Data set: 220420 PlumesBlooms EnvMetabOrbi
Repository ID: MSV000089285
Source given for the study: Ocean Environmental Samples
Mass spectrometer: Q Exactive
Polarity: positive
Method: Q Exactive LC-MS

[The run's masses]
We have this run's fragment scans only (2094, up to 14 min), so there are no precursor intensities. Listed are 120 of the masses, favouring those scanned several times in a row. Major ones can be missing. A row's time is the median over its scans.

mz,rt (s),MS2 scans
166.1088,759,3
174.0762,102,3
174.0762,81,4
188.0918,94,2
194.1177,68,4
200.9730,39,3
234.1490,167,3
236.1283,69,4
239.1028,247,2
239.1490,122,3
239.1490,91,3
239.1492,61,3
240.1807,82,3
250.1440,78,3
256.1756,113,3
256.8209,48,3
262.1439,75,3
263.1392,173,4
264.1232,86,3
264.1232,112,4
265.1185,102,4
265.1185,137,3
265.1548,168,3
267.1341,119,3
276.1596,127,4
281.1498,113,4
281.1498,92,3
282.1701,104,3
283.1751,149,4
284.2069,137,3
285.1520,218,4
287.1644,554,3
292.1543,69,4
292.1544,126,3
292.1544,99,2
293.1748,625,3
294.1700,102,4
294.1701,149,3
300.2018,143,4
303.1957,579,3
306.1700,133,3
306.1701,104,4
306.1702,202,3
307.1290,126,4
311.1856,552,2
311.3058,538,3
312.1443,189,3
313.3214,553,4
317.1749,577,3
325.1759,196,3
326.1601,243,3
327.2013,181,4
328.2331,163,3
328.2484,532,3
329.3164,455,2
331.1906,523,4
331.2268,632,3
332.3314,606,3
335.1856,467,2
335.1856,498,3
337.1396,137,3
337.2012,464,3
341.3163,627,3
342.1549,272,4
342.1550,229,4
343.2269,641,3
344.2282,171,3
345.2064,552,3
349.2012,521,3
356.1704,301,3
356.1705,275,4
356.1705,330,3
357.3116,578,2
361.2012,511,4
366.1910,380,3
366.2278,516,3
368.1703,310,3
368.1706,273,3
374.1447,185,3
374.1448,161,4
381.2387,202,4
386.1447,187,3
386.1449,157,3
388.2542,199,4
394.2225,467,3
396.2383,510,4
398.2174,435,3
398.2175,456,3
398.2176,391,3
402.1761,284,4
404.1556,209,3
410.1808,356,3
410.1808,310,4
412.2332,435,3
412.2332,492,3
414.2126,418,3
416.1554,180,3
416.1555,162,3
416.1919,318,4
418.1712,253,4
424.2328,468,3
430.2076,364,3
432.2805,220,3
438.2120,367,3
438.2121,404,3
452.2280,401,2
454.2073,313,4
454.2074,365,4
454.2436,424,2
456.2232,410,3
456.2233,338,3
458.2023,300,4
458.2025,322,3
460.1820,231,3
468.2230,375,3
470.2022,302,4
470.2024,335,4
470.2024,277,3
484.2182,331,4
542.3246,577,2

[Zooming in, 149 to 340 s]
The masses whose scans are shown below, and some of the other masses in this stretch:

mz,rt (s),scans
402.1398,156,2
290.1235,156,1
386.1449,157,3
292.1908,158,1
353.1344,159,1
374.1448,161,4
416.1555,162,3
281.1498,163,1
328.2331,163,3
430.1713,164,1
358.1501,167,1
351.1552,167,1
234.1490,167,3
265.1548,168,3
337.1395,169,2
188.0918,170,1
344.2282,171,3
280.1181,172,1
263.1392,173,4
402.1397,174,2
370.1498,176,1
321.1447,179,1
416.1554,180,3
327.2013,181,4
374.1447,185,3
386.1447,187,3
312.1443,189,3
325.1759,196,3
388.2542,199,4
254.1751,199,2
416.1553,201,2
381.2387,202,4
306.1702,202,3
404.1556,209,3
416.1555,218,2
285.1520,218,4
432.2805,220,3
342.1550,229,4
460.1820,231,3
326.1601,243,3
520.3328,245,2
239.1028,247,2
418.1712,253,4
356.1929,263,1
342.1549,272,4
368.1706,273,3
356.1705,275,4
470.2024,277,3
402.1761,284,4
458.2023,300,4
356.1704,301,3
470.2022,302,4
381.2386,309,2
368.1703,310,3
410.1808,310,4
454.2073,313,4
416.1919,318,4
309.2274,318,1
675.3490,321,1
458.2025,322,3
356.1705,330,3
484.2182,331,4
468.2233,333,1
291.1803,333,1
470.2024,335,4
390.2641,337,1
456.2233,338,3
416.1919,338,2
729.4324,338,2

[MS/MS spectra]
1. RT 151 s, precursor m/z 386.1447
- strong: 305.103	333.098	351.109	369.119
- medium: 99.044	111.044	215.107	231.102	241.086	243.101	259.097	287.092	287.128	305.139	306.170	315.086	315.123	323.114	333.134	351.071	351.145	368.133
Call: Composition C17H24NO9+; not identified further.

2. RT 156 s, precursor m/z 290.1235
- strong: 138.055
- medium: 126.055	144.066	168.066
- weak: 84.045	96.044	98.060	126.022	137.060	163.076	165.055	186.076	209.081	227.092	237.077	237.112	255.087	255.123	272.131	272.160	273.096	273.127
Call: Fragment formulas: 144.066 C6H10NO3+, 138.055 C7H8NO2+, 126.055 C6H8NO2+. Composition C12H20NO7+; not identified further. Class: Organooxygen compounds.

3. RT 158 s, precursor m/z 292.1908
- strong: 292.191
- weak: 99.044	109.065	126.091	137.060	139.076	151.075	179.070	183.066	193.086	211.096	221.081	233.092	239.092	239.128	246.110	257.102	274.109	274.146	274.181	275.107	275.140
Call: Mass differences fit H2O to 274.181. Ion C17H26NO3+, likely [M+H]+ of C17H25NO3; structure open.

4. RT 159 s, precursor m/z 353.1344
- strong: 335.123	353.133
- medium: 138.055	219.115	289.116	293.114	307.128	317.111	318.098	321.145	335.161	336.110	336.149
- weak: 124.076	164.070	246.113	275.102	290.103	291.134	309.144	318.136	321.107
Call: Composition C16H21N2O7+; not identified further.

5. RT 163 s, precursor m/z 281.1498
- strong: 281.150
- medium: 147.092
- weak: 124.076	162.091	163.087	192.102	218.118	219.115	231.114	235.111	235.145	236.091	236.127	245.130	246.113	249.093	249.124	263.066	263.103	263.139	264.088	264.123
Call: Composition C14H21N2O4+; not identified further.

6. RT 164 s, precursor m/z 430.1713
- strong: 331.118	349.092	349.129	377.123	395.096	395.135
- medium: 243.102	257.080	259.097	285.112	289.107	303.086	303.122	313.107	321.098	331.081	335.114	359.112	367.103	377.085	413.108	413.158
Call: Assigned ions: 395.135 C19H23O9+, 377.123 C19H21O8+, 359.112 C19H19O7+, 349.129 C18H21O7+, 349.092 C17H17O8+, 331.118 C18H19O6+. Ion C19H28NO10+, likely [M+NH4]+ of C19H24O10; structure open.

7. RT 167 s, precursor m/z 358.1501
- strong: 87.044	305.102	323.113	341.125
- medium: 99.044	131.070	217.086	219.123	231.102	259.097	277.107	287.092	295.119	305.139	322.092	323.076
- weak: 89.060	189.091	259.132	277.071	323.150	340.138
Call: Composition C16H24NO8+; not identified further.

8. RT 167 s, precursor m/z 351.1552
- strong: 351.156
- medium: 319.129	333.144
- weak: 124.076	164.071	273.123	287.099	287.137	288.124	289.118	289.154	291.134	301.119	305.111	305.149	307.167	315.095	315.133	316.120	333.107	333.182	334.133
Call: Fragments: 333.144 C17H21N2O5+, 319.129 C16H19N2O5+. Ion formula probably C17H23N2O6+.

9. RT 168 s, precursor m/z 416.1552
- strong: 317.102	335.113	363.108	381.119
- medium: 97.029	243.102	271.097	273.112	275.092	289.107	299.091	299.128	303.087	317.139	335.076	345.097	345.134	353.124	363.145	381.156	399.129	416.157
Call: Ion C18H26NO10+, likely [M+NH4]+ of C18H22O10; structure open.

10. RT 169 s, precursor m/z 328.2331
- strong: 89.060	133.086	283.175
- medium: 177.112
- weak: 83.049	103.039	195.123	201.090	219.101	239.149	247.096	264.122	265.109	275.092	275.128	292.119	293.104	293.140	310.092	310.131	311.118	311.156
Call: Assigned ions: 283.175 C12H27O7+, 89.060 C4H9O2+. Ion C14H34NO7+, likely [M+NH4]+ of C14H30O7; structure open. Class: Organooxygen compounds.

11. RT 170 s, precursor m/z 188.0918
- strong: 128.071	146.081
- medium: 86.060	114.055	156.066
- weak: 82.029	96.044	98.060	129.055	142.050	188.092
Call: Assigned product ions: 156.066 C7H10NO3+, 146.081 C6H12NO3+, 128.071 C6H10NO2+. Ion C8H14NO4+, likely [M+H]+ of C8H13NO4; structure open.
Candidates for C8H13NO4 [M+H]+, with the chance of each: methyl (2S,4R)-1-acetyl-4-hydroxypyrrolidine-2-carboxylate, COC(=O)C1CC(O)CN1C(C)=O, p=0.09; methyl (Z)-2-acetamido-4-methoxybut-2-enoate, COCC=C(NC(C)=O)C(=O)OC, p=0.06; other, p=0.85

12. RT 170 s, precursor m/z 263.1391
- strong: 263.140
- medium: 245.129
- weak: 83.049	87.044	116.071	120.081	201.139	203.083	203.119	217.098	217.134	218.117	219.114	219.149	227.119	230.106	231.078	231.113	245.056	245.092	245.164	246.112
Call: Assigned ions: 245.129 C14H17N2O2+, 231.113 C13H15N2O2+, 217.134 C13H17N2O+. Ion formula probably C14H19N2O3+.

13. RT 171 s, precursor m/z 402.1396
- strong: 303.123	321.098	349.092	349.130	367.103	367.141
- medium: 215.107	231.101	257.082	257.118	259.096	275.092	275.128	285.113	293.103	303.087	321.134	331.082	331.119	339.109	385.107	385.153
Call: Assigned product ions: 367.103 C17H19O9+, 321.098 C16H17O7+. Ion C17H24NO10+, likely [M+NH4]+ of C17H20O10; structure open.

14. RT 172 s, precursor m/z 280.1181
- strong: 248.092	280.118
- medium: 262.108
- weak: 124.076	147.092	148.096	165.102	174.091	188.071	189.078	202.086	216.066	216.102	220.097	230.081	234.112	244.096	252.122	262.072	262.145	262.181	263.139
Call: Composition C14H18NO5+; not identified further.

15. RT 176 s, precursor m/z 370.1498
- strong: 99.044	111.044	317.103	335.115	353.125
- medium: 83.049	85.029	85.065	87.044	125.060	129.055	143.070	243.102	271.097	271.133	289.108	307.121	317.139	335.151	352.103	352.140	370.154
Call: Composition C17H24NO8+; not identified further.

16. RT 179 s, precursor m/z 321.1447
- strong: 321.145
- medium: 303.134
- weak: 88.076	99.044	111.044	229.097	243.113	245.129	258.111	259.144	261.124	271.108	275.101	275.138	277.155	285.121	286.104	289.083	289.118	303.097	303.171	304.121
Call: Fragment formulas: 303.134 C16H19N2O4+, 289.118 C15H17N2O4+, 277.155 C15H21N2O3+, 271.108 C15H15N2O3+, 261.124 C14H17N2O3+, 245.129 C14H17N2O2+. Composition C16H21N2O5+; not identified further.

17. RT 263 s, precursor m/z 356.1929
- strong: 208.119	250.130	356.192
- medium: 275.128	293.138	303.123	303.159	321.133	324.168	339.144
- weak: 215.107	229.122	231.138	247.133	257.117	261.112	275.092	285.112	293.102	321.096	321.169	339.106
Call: Mass differences fit CH4O to 324.168.

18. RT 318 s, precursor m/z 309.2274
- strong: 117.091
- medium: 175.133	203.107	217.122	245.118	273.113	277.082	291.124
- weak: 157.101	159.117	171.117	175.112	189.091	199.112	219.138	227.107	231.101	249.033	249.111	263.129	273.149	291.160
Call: Ion C15H33O6+, likely [M+H]+ of C15H32O6; structure open. Much of the strong signal is not assigned to this ion.

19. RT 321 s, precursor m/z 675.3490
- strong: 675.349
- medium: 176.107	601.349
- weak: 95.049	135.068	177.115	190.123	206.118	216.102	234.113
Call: Mass differences fit C2H2O3 to 601.349. Ranked ion formulas (unconfirmed): C35H51N2O11+, score 0.28.

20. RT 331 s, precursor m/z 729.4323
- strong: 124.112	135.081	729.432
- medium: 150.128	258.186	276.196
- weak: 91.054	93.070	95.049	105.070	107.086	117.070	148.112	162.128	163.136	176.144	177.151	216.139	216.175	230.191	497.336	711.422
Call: Mass differences fit H2O to 711.422. Ion formula probably C40H61N2O10+.

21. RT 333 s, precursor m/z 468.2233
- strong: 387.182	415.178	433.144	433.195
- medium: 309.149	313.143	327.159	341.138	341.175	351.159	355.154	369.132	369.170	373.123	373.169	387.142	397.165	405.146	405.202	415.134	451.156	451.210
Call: Assigned ions: 397.165 C23H25O6+, 387.182 C22H27O6+, 369.170 C22H25O5+, 327.159 C20H23O4+. Ion C23H34NO9+, likely [M+NH4]+ of C23H30O9; structure open.

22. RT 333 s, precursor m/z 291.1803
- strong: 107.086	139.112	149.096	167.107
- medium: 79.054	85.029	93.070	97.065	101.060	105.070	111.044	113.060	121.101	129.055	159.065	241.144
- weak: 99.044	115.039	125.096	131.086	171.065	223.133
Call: Ion C14H27O6+, likely [M+H]+ of C14H26O6; structure open.

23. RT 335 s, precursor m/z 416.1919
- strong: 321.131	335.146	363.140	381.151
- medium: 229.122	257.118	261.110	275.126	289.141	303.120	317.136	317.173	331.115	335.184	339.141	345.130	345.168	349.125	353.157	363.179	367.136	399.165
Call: Mass differences fit NH3 to 399.165. Composition C19H30NO9+; not identified further. Another ion of the same compound would help confirm this.

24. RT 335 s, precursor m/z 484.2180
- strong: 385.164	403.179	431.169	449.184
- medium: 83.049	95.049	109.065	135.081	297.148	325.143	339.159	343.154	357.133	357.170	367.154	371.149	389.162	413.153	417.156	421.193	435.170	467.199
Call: Peaks explained: 431.169 C23H27O8+, 385.164 C22H25O6+, 371.149 C21H23O6+, 357.170 C21H25O5+, 343.154 C20H23O5+, 339.159 C21H23O4+. Composition C23H34NO10+; not identified further.

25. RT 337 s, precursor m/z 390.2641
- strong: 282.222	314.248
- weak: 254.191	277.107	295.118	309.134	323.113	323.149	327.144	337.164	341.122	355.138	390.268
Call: Assigned ions: 314.248 C21H32NO+, 282.222 C20H28N+, 254.191 C18H24N+. Ion C23H36NO4+, likely [M+H]+ of C23H35NO4; structure open.

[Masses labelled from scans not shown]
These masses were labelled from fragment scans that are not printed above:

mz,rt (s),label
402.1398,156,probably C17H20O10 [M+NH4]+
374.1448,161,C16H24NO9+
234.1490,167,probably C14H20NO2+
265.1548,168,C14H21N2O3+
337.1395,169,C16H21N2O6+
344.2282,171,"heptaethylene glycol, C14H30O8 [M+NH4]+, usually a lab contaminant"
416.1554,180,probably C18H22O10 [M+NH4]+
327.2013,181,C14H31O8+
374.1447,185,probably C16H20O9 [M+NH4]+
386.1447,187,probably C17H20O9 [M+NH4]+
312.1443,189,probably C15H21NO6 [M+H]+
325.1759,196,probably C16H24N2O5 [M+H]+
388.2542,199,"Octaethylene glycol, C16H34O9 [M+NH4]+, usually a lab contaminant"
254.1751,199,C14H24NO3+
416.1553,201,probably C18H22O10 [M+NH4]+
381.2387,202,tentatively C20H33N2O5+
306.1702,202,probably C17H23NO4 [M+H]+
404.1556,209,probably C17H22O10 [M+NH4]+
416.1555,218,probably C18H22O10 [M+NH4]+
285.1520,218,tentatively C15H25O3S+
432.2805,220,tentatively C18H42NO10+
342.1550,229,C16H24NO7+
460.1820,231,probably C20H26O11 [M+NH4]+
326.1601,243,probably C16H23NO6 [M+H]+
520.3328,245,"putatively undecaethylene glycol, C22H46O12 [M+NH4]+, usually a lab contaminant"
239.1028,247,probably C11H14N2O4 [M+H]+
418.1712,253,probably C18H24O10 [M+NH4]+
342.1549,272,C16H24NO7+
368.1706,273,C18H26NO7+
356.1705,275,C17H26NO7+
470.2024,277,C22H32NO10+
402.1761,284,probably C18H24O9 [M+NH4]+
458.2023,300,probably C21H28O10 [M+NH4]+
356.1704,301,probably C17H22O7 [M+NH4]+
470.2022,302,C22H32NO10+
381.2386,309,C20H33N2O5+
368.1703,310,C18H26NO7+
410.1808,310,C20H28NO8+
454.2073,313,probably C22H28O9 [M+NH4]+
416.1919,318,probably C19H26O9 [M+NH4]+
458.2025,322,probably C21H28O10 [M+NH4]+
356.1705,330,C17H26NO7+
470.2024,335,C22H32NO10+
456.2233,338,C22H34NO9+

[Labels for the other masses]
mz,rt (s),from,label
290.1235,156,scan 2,C12H20NO7+
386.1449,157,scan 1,C17H24NO9+
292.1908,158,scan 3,probably C17H25NO3 [M+H]+
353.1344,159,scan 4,C16H21N2O7+
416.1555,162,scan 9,probably C18H22O10 [M+NH4]+
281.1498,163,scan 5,C14H21N2O4+
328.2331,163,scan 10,probably C14H30O7 [M+NH4]+
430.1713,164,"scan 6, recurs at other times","probably C19H24O10 [M+NH4]+ (perhaps background, or a peak's tail)"
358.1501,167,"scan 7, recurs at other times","C16H24NO8+ (perhaps background, or a peak's tail)"
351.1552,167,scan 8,tentatively C17H23N2O6+
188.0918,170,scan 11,probably C8H13NO4 [M+H]+
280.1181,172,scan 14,C14H18NO5+
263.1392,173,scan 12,tentatively C14H19N2O3+
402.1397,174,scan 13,probably C17H20O10 [M+NH4]+
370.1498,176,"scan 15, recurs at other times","C17H24NO8+ (perhaps background, or a peak's tail)"
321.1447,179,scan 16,C16H21N2O5+
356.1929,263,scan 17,no label
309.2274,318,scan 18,probably C15H32O6 [M+H]+ (the spectrum may be mixed)
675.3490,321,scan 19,no label
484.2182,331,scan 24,C23H34NO10+
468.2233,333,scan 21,probably C23H30O9 [M+NH4]+
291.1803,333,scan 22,probably C14H26O6 [M+H]+
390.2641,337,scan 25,probably C23H35NO4 [M+H]+
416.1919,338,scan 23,probably C19H30NO9+
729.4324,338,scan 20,tentatively C40H61N2O10+